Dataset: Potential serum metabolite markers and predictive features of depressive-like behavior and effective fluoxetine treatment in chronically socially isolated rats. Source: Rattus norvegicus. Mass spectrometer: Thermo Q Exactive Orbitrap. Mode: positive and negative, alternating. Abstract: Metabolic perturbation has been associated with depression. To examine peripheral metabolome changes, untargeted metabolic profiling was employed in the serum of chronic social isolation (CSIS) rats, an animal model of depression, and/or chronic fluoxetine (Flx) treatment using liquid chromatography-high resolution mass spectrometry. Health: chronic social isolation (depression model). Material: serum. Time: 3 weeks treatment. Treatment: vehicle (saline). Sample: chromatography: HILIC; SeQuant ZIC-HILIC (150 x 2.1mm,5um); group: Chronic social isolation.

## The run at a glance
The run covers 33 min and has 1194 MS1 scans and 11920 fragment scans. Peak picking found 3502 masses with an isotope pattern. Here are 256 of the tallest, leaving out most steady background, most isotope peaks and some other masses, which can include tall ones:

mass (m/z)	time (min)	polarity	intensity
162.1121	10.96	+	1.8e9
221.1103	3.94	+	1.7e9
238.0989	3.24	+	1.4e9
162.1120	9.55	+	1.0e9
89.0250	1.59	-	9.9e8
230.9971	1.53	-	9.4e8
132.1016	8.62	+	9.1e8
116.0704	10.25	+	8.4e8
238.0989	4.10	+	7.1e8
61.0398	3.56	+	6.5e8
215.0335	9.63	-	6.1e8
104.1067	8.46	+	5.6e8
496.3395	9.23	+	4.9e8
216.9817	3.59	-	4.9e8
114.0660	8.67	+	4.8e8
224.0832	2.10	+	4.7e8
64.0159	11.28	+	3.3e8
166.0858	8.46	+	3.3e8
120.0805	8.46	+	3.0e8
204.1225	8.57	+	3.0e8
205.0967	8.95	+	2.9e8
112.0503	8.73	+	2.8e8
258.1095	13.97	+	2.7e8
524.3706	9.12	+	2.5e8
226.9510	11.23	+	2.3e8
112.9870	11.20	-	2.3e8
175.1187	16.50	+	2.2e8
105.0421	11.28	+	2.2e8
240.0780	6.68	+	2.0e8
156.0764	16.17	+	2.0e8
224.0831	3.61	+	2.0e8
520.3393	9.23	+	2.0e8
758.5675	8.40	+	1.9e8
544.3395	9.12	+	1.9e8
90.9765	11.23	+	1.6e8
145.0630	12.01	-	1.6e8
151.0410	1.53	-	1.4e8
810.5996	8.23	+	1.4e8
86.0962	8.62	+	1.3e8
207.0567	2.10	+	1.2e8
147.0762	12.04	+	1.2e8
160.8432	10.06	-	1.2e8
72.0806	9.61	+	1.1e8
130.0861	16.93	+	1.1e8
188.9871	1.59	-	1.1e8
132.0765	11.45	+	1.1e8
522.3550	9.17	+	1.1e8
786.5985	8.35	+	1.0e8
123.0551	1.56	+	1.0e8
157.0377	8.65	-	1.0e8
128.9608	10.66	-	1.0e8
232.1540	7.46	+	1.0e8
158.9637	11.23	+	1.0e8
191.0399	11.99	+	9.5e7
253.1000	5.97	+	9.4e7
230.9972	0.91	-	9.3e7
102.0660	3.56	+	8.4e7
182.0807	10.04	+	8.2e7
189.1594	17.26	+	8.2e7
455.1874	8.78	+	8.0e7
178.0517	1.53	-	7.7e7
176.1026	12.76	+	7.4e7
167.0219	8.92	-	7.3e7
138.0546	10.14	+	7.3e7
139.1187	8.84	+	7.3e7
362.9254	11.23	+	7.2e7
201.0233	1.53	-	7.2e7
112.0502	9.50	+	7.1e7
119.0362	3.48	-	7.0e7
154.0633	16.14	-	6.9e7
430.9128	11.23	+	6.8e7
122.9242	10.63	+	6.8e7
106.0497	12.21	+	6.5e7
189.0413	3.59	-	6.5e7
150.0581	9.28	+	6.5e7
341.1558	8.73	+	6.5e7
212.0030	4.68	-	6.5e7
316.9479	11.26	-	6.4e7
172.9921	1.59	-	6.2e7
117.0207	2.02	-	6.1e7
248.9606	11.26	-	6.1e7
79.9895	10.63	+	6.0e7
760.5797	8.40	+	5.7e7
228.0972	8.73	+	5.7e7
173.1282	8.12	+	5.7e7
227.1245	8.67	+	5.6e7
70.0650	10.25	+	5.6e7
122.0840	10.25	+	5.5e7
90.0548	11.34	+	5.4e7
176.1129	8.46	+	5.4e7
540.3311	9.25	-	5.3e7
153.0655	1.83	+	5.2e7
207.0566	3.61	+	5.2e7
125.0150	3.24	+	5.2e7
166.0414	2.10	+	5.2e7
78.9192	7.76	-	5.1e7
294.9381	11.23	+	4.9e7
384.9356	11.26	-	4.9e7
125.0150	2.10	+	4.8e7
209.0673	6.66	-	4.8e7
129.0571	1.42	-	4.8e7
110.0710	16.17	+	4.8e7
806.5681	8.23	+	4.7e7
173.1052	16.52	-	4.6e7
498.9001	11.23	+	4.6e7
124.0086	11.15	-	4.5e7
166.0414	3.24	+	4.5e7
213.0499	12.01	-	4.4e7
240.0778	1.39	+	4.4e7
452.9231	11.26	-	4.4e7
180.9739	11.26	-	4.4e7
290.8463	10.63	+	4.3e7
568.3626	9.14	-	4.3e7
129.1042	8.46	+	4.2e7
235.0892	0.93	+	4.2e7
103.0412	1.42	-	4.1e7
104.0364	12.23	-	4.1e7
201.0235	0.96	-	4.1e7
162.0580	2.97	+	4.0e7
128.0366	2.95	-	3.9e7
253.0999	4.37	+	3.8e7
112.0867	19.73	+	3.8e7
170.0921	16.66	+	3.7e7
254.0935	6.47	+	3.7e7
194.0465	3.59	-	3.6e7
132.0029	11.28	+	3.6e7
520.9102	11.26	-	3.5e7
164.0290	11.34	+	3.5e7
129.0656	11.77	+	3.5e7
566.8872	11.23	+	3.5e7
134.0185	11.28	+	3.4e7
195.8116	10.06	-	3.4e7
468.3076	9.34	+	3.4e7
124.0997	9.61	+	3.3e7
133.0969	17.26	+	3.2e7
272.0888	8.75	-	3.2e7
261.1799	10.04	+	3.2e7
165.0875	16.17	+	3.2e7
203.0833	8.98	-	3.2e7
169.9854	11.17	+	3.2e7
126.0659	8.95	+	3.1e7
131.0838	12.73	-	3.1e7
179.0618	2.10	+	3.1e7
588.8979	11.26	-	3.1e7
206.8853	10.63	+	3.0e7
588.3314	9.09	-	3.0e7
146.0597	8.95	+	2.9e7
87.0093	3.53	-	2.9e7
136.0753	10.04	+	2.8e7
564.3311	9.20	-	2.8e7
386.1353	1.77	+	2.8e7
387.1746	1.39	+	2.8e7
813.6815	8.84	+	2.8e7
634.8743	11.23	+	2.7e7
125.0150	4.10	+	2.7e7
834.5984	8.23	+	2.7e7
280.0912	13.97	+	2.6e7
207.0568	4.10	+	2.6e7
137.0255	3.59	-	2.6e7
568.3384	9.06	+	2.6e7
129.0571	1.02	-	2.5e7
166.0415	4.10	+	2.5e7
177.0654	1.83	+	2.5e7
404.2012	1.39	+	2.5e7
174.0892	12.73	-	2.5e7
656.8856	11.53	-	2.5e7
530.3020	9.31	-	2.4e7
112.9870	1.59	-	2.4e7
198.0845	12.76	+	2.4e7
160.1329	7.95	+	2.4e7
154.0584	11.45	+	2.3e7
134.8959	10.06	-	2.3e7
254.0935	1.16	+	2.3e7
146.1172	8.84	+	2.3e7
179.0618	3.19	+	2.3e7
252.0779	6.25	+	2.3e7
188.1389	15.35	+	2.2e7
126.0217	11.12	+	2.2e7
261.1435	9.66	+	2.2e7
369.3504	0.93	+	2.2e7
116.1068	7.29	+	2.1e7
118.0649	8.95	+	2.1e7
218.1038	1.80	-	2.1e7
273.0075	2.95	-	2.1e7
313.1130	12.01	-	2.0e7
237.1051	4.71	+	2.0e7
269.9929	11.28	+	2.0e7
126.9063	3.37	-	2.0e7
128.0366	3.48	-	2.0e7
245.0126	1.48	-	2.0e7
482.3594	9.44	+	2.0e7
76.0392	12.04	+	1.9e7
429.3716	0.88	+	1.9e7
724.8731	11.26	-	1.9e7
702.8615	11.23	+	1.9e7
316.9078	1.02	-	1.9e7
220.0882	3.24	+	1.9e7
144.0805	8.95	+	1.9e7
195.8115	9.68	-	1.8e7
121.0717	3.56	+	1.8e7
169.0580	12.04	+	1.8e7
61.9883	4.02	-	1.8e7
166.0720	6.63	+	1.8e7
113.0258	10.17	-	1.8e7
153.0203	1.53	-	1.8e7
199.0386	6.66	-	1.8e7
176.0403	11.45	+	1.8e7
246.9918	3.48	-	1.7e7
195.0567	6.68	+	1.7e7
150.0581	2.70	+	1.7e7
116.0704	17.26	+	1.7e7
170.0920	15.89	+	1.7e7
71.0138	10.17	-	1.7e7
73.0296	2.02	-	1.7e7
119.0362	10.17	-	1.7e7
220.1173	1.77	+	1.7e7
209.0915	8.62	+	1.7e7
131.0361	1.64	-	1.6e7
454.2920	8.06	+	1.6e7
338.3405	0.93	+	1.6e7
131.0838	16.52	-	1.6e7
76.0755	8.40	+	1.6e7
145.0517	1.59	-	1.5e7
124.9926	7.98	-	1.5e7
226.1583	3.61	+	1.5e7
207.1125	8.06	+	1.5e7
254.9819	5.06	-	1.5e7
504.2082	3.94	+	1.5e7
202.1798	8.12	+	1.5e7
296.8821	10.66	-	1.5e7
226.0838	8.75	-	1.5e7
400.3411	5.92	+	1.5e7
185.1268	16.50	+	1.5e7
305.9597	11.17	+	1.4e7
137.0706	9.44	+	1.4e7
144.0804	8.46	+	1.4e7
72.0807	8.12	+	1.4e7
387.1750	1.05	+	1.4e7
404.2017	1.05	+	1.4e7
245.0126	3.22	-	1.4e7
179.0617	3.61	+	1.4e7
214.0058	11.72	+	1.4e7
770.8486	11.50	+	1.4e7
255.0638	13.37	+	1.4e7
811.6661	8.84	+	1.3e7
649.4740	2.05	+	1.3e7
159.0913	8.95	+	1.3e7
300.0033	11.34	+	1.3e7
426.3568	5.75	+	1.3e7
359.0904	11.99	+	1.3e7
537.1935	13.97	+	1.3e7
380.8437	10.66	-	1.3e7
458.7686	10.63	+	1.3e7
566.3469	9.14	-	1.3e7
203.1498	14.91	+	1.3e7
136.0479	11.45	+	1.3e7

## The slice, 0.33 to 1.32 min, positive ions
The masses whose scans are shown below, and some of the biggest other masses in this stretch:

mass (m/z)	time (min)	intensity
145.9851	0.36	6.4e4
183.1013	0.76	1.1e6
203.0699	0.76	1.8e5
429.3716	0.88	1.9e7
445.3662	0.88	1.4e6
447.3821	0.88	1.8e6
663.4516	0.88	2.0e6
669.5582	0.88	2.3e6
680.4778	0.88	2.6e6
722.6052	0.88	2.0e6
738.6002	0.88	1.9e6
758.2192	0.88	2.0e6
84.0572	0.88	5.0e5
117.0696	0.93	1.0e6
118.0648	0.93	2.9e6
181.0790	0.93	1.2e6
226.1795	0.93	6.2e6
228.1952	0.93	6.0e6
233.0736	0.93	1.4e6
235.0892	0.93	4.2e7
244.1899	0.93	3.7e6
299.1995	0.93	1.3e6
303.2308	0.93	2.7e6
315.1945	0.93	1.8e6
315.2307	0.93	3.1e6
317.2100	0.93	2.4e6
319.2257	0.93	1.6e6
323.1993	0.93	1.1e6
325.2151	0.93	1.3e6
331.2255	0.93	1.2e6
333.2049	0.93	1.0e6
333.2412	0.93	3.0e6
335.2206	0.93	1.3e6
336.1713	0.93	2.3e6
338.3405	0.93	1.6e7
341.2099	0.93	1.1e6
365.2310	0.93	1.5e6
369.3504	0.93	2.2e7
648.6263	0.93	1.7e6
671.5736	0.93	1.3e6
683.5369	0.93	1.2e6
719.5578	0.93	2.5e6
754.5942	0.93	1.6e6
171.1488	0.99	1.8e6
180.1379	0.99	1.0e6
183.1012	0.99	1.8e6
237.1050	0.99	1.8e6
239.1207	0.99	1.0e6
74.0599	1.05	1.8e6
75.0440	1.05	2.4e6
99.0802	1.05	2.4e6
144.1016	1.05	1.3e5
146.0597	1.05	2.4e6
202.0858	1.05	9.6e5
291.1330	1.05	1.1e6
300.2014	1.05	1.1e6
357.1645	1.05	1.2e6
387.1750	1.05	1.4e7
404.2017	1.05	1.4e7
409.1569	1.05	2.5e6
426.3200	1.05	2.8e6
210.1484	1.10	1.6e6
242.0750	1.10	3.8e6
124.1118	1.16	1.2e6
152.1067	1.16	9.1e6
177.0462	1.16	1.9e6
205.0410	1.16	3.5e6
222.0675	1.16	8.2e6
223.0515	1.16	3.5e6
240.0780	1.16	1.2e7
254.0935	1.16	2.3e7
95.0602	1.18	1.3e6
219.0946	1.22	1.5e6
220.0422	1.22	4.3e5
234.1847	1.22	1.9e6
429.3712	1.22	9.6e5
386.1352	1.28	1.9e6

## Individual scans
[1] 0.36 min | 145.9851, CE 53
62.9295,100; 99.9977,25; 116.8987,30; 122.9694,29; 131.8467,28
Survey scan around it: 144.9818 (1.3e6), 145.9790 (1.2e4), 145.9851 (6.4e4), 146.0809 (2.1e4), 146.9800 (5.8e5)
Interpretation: Reads as inorganic or metal-containing ion.

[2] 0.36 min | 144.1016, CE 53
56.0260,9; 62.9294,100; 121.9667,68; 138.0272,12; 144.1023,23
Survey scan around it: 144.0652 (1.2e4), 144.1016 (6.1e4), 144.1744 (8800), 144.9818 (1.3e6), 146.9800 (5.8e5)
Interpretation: Best ion formula, uncertain: C7H14NO2+. Much of the strong signal is not assigned to this ion.

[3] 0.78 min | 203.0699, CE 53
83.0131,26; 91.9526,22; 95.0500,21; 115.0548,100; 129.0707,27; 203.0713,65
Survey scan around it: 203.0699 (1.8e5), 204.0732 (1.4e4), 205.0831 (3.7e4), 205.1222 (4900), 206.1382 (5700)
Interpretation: Best ion formula, uncertain: C12H11O3+.
Fragment ions: 203.0713: C12H11O3+ (precursor); 129.0707: C10H9+ loss of C2H2O3; 115.0548: C9H7+ loss of C3H4O3; 95.0500: C6H7O+ loss of C6H4O2; 83.0131: C4H3O2+ loss of C8H8O

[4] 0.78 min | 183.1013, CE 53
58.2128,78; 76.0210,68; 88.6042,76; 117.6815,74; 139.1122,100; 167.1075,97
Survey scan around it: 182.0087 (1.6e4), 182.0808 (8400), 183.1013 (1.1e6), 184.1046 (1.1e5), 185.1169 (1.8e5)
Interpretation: The ion is C10H15O3+. Much of the strong signal is not assigned to this ion.

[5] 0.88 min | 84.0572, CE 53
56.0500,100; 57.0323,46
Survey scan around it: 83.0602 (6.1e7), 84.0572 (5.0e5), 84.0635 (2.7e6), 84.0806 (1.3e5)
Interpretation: Best ion formula, uncertain: C3H6N3+. The spectrum may be mixed.

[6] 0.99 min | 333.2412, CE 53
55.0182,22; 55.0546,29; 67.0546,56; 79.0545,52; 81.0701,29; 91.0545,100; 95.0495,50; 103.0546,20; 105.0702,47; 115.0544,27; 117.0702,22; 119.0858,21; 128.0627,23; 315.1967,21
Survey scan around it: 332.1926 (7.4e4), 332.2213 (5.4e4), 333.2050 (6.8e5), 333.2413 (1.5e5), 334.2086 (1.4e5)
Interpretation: The ion is C21H33O3+.
Fragment ions: 128.0627: C10H8+•; 119.0858: C9H11+; 117.0702: C9H9+; 115.0544: C9H7+; 105.0702: C8H9+; 103.0546: C8H7+; 95.0495: C6H7O+; 91.0545: C7H7+; 81.0701: C6H9+; 79.0545: C6H7+; 67.0546: C5H7+; 55.0546: C4H7+; 55.0182: C3H3O+

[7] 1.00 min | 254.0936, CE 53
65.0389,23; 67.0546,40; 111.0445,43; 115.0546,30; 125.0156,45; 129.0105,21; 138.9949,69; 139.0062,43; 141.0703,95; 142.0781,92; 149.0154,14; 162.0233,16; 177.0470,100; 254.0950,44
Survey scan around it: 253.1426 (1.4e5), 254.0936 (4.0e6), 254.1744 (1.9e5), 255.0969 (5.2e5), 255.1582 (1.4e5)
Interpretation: C13H17ClNO2+; most likely C13H16ClNO2 as [M+H]+. No structure assigned.
Candidates for C13H16ClNO2 [M+H]+, with the chance of each: Cyclohexanone, 2-(2-chlorophenyl)-6-hydroxy-2-(methylamino), CNC1(c2ccccc2Cl)CCCC(O)C1=O 35%; CNC1(c2ccccc2Cl)CCC(O)CC1=O 12%; not listed 53%
Fragment ions: 254.0950: C13H17ClNO2+ (precursor); 177.0470: C11H10Cl+ loss of C2H7NO2; 162.0233: C10H7Cl+•; 149.0154: C9H6Cl+ loss of C4H11NO2; 142.0781: C11H10+•; 141.0703: C11H9+; 138.9949: C7H4ClO+ loss of C6H13NO; 129.0105: C6H6ClO+ loss of C7H11NO; 125.0156: C7H6Cl+ loss of C6H11NO2; 115.0546: C9H7+ loss of C4H10ClNO2; 111.0445: C6H7O2+ loss of C7H10ClN; 67.0546: C5H7+ loss of C8H10ClNO2; 65.0389: C5H5+ loss of C8H12ClNO2

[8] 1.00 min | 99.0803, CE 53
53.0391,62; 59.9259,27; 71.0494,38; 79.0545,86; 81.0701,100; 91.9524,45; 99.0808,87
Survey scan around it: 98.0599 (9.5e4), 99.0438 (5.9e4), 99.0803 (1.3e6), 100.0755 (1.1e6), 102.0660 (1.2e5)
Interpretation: C6H11O+; most likely C6H10O as [M+H]+. No structure assigned.
Candidates for C6H10O [M+H]+, with the chance of each: Methylpentynol, C#CC(C)(O)CC 49%; 2-methylpent-4-yn-2-ol, C#CCC(C)(C)O 4%; not listed 47%
Fragment ions: 99.0808: C6H11O+ (precursor); 81.0701: C6H9+ loss of H2O; 71.0494: C4H7O+ loss of C2H4; 53.0391: C4H5+ loss of C2H6O

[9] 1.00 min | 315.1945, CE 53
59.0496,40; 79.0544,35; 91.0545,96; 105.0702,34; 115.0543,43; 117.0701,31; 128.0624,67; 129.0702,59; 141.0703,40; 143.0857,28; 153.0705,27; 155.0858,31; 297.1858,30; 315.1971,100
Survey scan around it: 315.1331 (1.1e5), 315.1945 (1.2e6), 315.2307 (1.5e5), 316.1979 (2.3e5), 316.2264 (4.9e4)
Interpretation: The ion is C20H27O3+.
Fragment ions: 315.1971: C20H27O3+ (precursor); 297.1858: C20H25O2+ loss of H2O; 155.0858: C12H11+ loss of C8H16O3; 153.0705: C12H9+ loss of C8H18O3; 143.0857: C11H11+ loss of C9H16O3; 141.0703: C11H9+ loss of C9H18O3; 129.0702: C10H9+ loss of C10H18O3; 128.0624: C10H8+•; 117.0701: C9H9+ loss of C11H18O3; 115.0543: C9H7+; 105.0702: C8H9+; 91.0545: C7H7+; 79.0544: C6H7+; 59.0496: C3H7O+

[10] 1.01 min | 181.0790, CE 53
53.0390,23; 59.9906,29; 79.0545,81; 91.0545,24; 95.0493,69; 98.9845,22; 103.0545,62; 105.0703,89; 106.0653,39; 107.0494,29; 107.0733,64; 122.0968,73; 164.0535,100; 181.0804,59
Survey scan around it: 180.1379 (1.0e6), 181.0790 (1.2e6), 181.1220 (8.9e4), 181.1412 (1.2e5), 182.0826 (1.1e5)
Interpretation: The ion is C9H13N2S+. Likely class: Benzene and substituted derivatives. May be an in-source fragment.
Fragment ions: 181.0804: C9H13N2S+ (precursor); 164.0535: C9H10NS+ loss of NH3; 122.0968: C8H12N+ loss of CHNS; 107.0733: C7H9N+•; 106.0653: C7H8N+ loss of C2H5NS; 105.0703: C8H9+ loss of CH4N2S; 103.0545: C8H7+ loss of CH6N2S; 91.0545: C7H7+ loss of C2H6N2S; 79.0545: C6H7+ loss of C3H6N2S; 59.9906: CH2NS+ loss of C8H11N; 53.0390: C4H5+ loss of C5H8N2S

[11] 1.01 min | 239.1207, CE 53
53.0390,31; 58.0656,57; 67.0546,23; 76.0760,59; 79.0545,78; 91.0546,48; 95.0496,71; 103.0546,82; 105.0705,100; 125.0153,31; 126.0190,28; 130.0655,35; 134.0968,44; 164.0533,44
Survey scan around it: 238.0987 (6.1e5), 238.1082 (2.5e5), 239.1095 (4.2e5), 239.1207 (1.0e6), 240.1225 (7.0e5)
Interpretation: Not annotated.

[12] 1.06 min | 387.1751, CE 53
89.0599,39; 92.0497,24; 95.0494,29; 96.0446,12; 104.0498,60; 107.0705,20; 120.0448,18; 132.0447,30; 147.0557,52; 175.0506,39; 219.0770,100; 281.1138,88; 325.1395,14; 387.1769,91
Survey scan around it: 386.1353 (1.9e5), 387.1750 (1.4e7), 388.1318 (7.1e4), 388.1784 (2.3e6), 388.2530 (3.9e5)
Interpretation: The ion is C17H27N2O8+. Likely class: Benzene and substituted derivatives.
Fragment ions: 387.1769: C17H27N2O8+ (precursor); 325.1395: C15H21N2O6+ loss of C2H6O2; 281.1138: C13H17N2O5+ loss of C4H10O3; 175.0506: C9H7N2O2+; 147.0557: C8H7N2O+; 132.0447: C8H6NO+; 120.0448: C7H6NO+; 107.0705: C4H11O3+; 104.0498: C7H6N+; 96.0446: C5H6NO+; 95.0494: C6H7O+; 92.0497: C6H6N+; 89.0599: C4H9O2+

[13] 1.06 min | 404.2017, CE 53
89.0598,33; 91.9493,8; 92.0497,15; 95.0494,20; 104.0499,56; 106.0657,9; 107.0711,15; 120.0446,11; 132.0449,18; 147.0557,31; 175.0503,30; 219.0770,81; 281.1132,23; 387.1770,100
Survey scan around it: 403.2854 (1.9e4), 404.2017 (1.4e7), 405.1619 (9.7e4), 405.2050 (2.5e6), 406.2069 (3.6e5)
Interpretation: Comes out with scan 12, and together they fit one molecule, C17H26N2O8, as [M+H]+ there and [M+NH4]+ here. The ion is then C17H30N3O8+.
Candidates for C17H26N2O8 [M+NH4]+, with the chance of each: Cc1ccc(NC(=O)OCCOCCO)cc1NC(=O)OCCOCCO 22%; not listed 78%
Fragment ions: 387.1770: C17H27N2O8+ loss of NH3; 219.0770: C11H11N2O3+; 175.0503: C9H7N2O2+; 147.0557: C8H7N2O+; 132.0449: C8H6NO+; 120.0446: C7H6NO+; 107.0711: C4H11O3+; 106.0657: C7H8N+; 104.0499: C7H6N+; 95.0494: C6H7O+; 92.0497: C6H6N+; 89.0598: C4H9O2+

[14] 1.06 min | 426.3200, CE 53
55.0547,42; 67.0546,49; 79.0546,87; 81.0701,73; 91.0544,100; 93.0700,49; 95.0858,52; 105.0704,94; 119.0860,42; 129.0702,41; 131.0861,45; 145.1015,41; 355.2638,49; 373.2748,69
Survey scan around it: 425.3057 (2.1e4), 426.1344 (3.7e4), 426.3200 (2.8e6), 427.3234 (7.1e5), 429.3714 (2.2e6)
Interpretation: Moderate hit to cholic acid, C12(C)C(O)CC3C(C(O)CC4CC(O)CCC43C)C1CCC2C(C)CCC(=O)O; C24H40O5 as [M+NH4]+. The formula is firmer than the structure. (Lipids and lipid-like molecules / Steroids and steroid derivatives).
Fragment ions: 373.2748: C24H37O3+ loss of 2 H2O + NH3; 355.2638: C24H35O2+; 145.1015: C11H13+; 131.0861: C10H11+; 129.0702: C10H9+; 119.0860: C9H11+; 105.0704: C8H9+; 95.0858: C7H11+; 93.0700: C7H9+; 91.0544: C7H7+; 81.0701: C6H9+; 79.0546: C6H7+; 67.0546: C5H7+; 55.0547: C4H7+

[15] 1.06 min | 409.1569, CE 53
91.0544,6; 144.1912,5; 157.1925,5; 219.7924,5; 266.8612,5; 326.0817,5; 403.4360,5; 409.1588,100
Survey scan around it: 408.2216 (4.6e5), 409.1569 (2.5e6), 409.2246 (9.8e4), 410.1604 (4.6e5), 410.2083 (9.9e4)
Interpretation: Appears at about the same time as scan 12, and together they fit one molecule, C17H26N2O8, as [M+H]+ there and [M+Na]+ here. So this ion is probably C17H26N2NaO8+.

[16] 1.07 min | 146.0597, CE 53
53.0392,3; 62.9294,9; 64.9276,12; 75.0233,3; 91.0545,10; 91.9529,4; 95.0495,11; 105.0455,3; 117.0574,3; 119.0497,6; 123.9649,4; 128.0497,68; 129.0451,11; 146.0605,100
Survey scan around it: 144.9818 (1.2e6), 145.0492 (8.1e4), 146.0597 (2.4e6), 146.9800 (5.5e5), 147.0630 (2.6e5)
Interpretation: The ion is C9H8NO+. Likely class: Isoquinolines and derivatives. May be an in-source fragment.
Fragment ions: 146.0605: C9H8NO+ (precursor); 128.0497: C9H6N+ loss of H2O; 119.0497: C8H7O+ loss of HCN; 91.0545: C7H7+ loss of C2HNO; 53.0392: C4H5+ loss of C5H3NO

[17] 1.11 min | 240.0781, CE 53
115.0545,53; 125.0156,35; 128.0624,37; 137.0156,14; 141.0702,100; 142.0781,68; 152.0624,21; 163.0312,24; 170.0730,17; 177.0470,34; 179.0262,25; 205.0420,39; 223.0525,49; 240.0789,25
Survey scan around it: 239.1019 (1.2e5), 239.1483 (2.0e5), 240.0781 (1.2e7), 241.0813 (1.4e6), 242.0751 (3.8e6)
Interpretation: The ion is C12H15ClNO2+. Likely class: Benzene and substituted derivatives.
Fragment ions: 240.0789: C12H15ClNO2+ (precursor); 223.0525: C12H12ClO2+ loss of NH3; 205.0420: C12H10ClO+ loss of H2O + NH3; 179.0262: C10H8ClO+ loss of C2H7NO; 177.0470: C11H10Cl+ loss of CH5NO2; 170.0730: C9H13ClN+ loss of C3H2O2; 163.0312: C10H8Cl+ loss of C2H7NO2; 152.0624: C12H8+•; 142.0781: C11H10+•; 141.0702: C11H9+; 137.0156: C8H6Cl+ loss of C4H9NO2; 128.0624: C10H8+•; 125.0156: C7H6Cl+ loss of C5H9NO2; 115.0545: C9H7+ loss of C3H8ClNO2

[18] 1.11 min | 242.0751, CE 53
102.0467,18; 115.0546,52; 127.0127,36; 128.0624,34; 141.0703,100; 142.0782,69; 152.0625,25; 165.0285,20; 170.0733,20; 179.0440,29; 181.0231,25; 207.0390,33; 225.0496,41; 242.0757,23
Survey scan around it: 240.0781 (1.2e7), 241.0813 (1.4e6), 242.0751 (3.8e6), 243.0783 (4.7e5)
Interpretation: [M+H]+ of C12H14ClNO2; best candidate, uncertain: Hydroxynorketamine, NC1(c2ccccc2Cl)CCCC(O)C1=O. Likely class: Benzene and substituted derivatives. What was isolated is the M+2 isotope of that ion.

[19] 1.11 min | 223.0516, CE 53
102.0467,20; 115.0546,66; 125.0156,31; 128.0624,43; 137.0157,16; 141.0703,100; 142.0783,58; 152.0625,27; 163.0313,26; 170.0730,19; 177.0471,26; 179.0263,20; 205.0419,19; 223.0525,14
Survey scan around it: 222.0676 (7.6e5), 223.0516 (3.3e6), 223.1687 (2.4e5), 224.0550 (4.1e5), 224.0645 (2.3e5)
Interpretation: The ion is C12H12ClO2+.
Fragment ions: 223.0525: C12H12ClO2+ (precursor); 205.0419: C12H10ClO+ loss of H2O; 179.0263: C10H8ClO+ loss of C2H4O; 177.0471: C11H10Cl+ loss of CH2O2; 170.0730: C12H10O+•; 163.0313: C10H8Cl+ loss of C2H4O2; 152.0625: C12H8+•; 142.0783: C11H10+•; 141.0703: C11H9+ loss of CH3ClO2; 137.0157: C8H6Cl+ loss of C4H6O2; 128.0624: C10H8+•; 125.0156: C7H6Cl+ loss of C5H6O2; 115.0546: C9H7+ loss of C3H5ClO2; 102.0467: C8H6+•

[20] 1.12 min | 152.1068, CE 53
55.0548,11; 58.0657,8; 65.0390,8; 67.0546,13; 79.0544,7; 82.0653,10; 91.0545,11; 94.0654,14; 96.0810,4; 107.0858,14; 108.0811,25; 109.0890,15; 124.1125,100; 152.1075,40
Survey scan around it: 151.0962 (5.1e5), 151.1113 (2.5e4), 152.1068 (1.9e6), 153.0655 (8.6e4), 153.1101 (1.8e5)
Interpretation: The ion is C9H14NO+.
Fragment ions: 152.1075: C9H14NO+ (precursor); 124.1125: C8H14N+ loss of CO; 108.0811: C7H10N+ loss of C2H4O; 107.0858: C8H11+ loss of CH3NO; 96.0810: C6H10N+ loss of C3H4O; 94.0654: C6H8N+ loss of C3H6O; 91.0545: C7H7+ loss of C2H7NO; 82.0653: C5H8N+ loss of C4H6O; 79.0544: C6H7+ loss of C3H7NO; 67.0546: C5H7+ loss of C4H7NO; 65.0390: C5H5+ loss of C4H9NO; 58.0657: C3H8N+ loss of C6H6O; 55.0548: C4H7+ loss of C5H7NO

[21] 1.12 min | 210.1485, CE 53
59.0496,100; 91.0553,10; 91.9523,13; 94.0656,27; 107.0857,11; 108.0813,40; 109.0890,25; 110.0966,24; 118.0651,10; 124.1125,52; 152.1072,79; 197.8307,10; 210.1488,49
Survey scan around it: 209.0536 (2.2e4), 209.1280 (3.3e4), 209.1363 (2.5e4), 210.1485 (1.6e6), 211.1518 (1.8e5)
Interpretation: The ion is C12H20NO2+.
Fragment ions: 210.1488: C12H20NO2+ (precursor); 152.1072: C9H14NO+ loss of C3H6O; 124.1125: C8H14N+ loss of C4H6O2; 110.0966: C7H12N+ loss of C5H8O2; 108.0813: C7H10N+ loss of C5H10O2; 107.0857: C8H11+ loss of C4H9NO2; 94.0656: C6H8N+ loss of C6H12O2; 91.0553: C7H7+ loss of C5H13NO2; 59.0496: C3H7O+ loss of C9H13NO

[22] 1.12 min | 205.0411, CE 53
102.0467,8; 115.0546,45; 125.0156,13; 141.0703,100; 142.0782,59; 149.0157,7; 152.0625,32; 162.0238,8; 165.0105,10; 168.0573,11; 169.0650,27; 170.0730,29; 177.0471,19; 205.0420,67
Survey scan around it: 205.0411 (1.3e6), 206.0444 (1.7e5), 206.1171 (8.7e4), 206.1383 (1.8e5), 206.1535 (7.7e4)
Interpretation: Appears at about the same time as scan 19, and the two masses fit one molecule, C12H11ClO2, as [M+H]+ there and [M+H-H2O]+ here. So this ion is probably C12H10ClO+.
Fragment ions: 205.0420: C12H10ClO+ (precursor); 177.0471: C11H10Cl+ loss of CO; 170.0730: C12H10O+•; 169.0650: C12H9O+ loss of HCl; 165.0105: C9H6ClO+ loss of C3H4; 152.0625: C12H8+•; 149.0157: C9H6Cl+ loss of C3H4O; 142.0782: C11H10+•; 141.0703: C11H9+ loss of CHClO; 125.0156: C7H6Cl+ loss of C5H4O; 115.0546: C9H7+ loss of C3H3ClO

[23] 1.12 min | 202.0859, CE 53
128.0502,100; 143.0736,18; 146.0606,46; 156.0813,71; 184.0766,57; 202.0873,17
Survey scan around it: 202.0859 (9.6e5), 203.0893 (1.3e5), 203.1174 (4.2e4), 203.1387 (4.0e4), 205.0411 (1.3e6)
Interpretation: C12H12NO2+ fits the precursor's mass; [M+H]+ of C12H11NO2. Structure not assigned.
Fragment ions: 202.0873: C12H12NO2+ (precursor); 184.0766: C12H10NO+ loss of H2O; 156.0813: C11H10N+ loss of CH2O2; 146.0606: C9H8NO+ loss of C3H4O; 143.0736: C10H9N+•; 128.0502: C9H6N+ loss of C3H6O2

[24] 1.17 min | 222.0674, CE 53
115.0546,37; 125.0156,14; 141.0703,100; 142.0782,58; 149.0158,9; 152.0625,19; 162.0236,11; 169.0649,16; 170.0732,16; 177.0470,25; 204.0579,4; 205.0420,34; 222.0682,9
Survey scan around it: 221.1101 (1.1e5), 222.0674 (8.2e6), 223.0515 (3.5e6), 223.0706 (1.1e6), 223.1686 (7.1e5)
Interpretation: [M+H]+ of C12H12ClNO, probably Dehydronorketamine, NC1(c2ccccc2Cl)CCC=CC1=O. Likely class: Benzene and substituted derivatives.
Candidates for C12H12ClNO [M+H]+, with the chance of each: Dehydronorketamine, NC1(c2ccccc2Cl)CCC=CC1=O 76%; not listed 24%
Fragment ions: 222.0682: C12H13ClNO+ (precursor); 205.0420: C12H10ClO+ loss of NH3; 204.0579: C12H11ClN+ loss of H2O; 177.0470: C11H10Cl+ loss of CH3NO; 169.0649: C9H12ClN+•; 162.0236: C10H7Cl+•; 152.0625: C12H8+•; 149.0158: C9H6Cl+ loss of C3H7NO; 142.0782: C11H10+•; 141.0703: C11H9+ loss of CH4ClNO; 125.0156: C7H6Cl+ chlorobenzyl; 115.0546: C9H7+ loss of C3H6ClNO

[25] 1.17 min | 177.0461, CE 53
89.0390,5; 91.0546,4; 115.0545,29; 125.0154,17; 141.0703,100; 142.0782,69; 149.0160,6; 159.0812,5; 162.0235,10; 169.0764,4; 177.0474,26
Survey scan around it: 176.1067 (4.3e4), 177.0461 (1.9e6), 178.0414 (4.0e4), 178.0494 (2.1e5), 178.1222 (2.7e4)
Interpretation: Elutes with scan 24, which has this ion among its fragments, so it may be a piece broken off in the ion source. Without that clue: The ion is C11H10Cl+. May be an in-source fragment.
Fragment ions: 177.0474: C11H10Cl+ (precursor); 149.0160: C9H6Cl+ loss of C2H4; 142.0782: C11H10+•; 141.0703: C11H9+ loss of HCl; 125.0154: C7H6Cl+ loss of C4H4; 115.0545: C9H7+ loss of C2H3Cl; 91.0546: C7H7+ loss of C4H3Cl; 89.0390: C7H5+ loss of C4H5Cl

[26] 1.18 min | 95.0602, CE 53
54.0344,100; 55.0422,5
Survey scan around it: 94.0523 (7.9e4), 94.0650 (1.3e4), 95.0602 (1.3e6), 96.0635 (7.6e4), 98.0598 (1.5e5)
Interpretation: The ion is C5H7N2+.
Fragment ions: 54.0344: C3H4N+ loss of C2H3N

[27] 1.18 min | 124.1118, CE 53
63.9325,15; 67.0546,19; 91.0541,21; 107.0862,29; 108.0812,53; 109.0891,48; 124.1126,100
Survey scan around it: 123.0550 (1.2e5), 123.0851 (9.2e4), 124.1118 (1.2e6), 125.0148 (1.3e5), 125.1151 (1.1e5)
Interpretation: Elutes with scan 20, whose fragments include this mass, so it may be a piece broken off in the ion source. Going by this scan only: The ion is C8H14N+.
Fragment ions: 124.1126: C8H14N+ (precursor); 108.0812: C7H10N+ loss of CH4; 107.0862: C8H11+ loss of NH3; 67.0546: C5H7+ loss of C3H7N

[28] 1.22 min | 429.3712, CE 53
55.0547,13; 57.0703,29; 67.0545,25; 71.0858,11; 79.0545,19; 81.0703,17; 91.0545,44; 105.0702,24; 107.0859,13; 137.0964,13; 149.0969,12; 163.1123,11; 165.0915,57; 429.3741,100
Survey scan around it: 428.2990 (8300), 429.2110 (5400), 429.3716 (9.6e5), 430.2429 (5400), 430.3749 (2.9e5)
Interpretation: The ion is C29H49O2+.
Candidates for C29H48O2 [M+H]+, with the chance of each: Cc1c(C)c2c(c(C)c1O)C=CC(C)(CCCC(C)CCCC(C)CCCC(C)C)O2 36%; CC(=CCC1=C(C)C(=O)C(C)=C(C)C1=O)CCCC(C)CCCC(C)CCCC(C)C 10%; not listed 54%
Fragment ions: 429.3741: C29H49O2+ (precursor); 165.0915: C10H13O2+; 163.1123: C11H15O+; 149.0969: C10H13O+; 137.0964: C9H13O+; 107.0859: C8H11+; 105.0702: C8H9+; 91.0545: C7H7+; 81.0703: C6H9+; 79.0545: C6H7+; 71.0858: C5H11+; 67.0545: C5H7+; 57.0703: C4H9+; 55.0547: C4H7+

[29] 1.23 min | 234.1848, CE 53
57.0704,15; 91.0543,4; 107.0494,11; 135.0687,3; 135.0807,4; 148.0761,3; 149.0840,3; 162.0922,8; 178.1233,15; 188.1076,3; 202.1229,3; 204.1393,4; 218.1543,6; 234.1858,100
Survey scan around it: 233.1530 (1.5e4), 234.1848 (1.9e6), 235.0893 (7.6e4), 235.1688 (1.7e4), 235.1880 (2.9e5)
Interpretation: C15H24NO+; most likely C15H23NO as [M+H]+. No structure assigned.
Candidates for C15H23NO [M+H]+, with the chance of each: 2,6-ditert-butyl-4-methanimidoylphenol, CC(C)(C)c1cc(C=N)cc(C(C)(C)C)c1O 14%; not listed 86%
Fragment ions: 234.1858: C15H24NO+ (precursor); 218.1543: C14H20NO+ loss of CH4; 204.1393: C13H18NO+ loss of C2H6; 178.1233: C11H16NO+ loss of C4H8; 162.0922: C10H12NO+ loss of C5H12; 149.0840: C9H11NO+•; 148.0761: C9H10NO+ loss of C6H14; 135.0807: C9H11O+ loss of C6H13N; 135.0687: C8H9NO+•; 107.0494: C7H7O+ loss of C8H17N; 91.0543: C7H7+ loss of C8H17NO; 57.0704: C4H9+ loss of C11H15NO

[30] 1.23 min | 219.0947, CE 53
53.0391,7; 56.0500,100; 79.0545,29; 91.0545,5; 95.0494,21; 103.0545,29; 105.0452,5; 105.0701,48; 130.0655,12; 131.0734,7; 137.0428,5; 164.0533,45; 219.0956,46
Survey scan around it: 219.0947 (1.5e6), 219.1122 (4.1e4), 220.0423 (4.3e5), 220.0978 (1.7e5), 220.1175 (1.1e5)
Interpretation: C12H15N2S+; most likely C12H14N2S as [M+H]+. No structure assigned. Likely class: Benzene and substituted derivatives.
Candidates for C12H14N2S [M+H]+, with the chance of each: C#CCNC(=S)Nc1c(C)cccc1C (in silico) 13%; not listed 87%
Fragment ions: 219.0956: C12H15N2S+ (precursor); 164.0533: C9H10NS+ loss of C3H5N; 137.0428: C8H9S+ loss of C4H6N2; 130.0655: C9H8N+ loss of C3H7NS; 105.0701: C8H9+ loss of C4H6N2S; 105.0452: C6H5N2+ loss of C6H10S; 103.0545: C8H7+ loss of C4H8N2S; 91.0545: C7H7+ loss of C5H8N2S; 79.0545: C6H7+ loss of C6H8N2S; 56.0500: C3H6N+ loss of C9H9NS; 53.0391: C4H5+ loss of C8H10N2S

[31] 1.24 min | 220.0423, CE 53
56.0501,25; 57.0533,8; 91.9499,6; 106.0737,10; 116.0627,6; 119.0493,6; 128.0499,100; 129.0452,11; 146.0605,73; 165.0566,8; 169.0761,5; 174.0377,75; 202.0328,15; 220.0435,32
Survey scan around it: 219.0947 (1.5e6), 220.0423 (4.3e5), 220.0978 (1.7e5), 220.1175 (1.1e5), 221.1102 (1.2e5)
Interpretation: The ion is C11H10NO2S+.
Fragment ions: 220.0435: C11H10NO2S+ (precursor); 202.0328: C11H8NOS+ loss of H2O; 174.0377: C10H8NS+ loss of CH2O2; 146.0605: C9H8NO+ loss of C2H2OS; 128.0499: C9H6N+ loss of C2H4O2S; 119.0493: C8H7O+ loss of C3H3NOS; 56.0501: C3H6N+ loss of C8H4O2S

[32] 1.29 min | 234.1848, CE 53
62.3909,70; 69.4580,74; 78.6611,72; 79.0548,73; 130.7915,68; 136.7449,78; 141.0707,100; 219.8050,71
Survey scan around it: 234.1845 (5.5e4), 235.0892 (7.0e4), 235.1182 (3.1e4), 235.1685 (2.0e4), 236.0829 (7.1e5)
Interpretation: Best ion formula, uncertain: C15H24NO+. Much of the strong signal is not assigned to this ion.

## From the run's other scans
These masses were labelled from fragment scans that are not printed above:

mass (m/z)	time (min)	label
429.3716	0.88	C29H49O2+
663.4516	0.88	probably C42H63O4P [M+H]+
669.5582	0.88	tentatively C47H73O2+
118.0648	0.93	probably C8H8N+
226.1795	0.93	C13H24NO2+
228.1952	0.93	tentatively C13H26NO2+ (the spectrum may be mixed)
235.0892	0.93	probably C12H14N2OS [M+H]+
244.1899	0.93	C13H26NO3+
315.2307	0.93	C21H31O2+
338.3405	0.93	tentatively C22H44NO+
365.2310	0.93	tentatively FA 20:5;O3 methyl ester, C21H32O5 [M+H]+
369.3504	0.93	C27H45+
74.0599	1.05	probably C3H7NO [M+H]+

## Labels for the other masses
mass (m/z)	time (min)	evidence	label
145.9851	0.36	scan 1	probably an inorganic or metal-containing ion
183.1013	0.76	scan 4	probably C10H15O3+ (the spectrum may be mixed)
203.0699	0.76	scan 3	tentatively C12H11O3+
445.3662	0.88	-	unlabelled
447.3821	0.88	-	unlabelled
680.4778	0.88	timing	probably [M+NH4]+ of the molecule that gives 663.4516 (C42H63O4P)
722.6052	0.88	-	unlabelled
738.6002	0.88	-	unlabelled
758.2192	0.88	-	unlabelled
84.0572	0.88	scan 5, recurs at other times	tentatively C3H6N3+ (the spectrum may be mixed) (perhaps background, or a peak's tail)
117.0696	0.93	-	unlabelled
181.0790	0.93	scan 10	C9H13N2S+
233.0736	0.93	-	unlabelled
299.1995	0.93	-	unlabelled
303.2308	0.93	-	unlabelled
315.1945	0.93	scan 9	C20H27O3+
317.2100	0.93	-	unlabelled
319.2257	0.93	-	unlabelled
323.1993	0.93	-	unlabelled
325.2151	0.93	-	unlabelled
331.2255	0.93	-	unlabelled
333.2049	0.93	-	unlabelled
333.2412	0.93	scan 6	C21H33O3+
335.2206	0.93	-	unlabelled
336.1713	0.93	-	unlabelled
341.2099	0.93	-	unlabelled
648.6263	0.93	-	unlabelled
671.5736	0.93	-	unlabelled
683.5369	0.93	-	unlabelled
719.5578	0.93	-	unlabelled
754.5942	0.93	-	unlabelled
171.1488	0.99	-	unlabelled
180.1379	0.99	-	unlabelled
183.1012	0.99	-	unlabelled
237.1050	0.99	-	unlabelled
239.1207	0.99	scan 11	unlabelled
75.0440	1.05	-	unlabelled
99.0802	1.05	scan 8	probably C6H10O [M+H]+
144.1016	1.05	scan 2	tentatively C7H14NO2+ (the spectrum may be mixed)
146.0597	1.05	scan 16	C9H8NO+
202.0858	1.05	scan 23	probably C12H11NO2 [M+H]+
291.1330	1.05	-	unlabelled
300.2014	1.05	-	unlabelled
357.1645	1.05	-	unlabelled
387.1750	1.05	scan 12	C17H27N2O8+, which with 409.1569 and 404.2017 fits [M+H]+ of C17H26N2O8
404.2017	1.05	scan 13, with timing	probably [M+NH4]+ of the molecule that gives 387.1750 (C17H26N2O8)
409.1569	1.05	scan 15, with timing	probably [M+Na]+ of the molecule that gives 387.1750 (C17H26N2O8)
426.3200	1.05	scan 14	tentatively cholic acid or an isomer, C24H40O5 [M+NH4]+
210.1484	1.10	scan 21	C12H20NO2+
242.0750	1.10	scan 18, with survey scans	probably an isotope peak of 240.0780
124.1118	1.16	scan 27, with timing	C8H14N+, probably an in-source fragment of the molecule that gives 152.1067 (C9H14NO+)
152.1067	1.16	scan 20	C9H14NO+
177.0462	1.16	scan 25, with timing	C11H10Cl+, probably an in-source fragment of the molecule that gives 222.0675 (likely Dehydronorketamine)
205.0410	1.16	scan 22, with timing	probably [M+H-NH3]+ of the molecule that gives 222.0675 (likely Dehydronorketamine)
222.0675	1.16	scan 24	likely Dehydronorketamine, C12H12ClNO [M+H]+
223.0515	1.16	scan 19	C12H12ClO2+, which with 240.0780 fits [M+H]+ of C12H11ClO2
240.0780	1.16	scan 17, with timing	probably [M+NH4]+ of the molecule that gives 223.0515 (C12H11ClO2)
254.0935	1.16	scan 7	probably C13H16ClNO2 [M+H]+
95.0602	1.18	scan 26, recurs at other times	C5H7N2+ (perhaps background, or a peak's tail)
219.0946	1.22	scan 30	probably C12H14N2S [M+H]+
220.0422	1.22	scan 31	C11H10NO2S+
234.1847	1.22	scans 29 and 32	probably C15H23NO [M+H]+
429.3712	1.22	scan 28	C29H49O2+
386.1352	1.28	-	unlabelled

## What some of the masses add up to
- At 0.88 min, 2 masses probably come from one molecule, C42H63O4P: 663.4516 [M+H]+ and 680.4778 [M+NH4]+.
- At 1.05 min, 3 masses probably come from one molecule, C17H26N2O8: 387.1750 [M+H]+, 409.1569 [M+Na]+ and 404.2017 [M+NH4]+.
- At 1.16 min, 3 masses probably come from one molecule, likely Dehydronorketamine (C12H12ClNO): 222.0675 [M+H]+, 205.0410 [M+H-NH3]+ and 177.0462 fragment.
- At 1.16 min, 2 masses probably come from one molecule, C12H11ClO2: 223.0515 [M+H]+ and 240.0780 [M+NH4]+.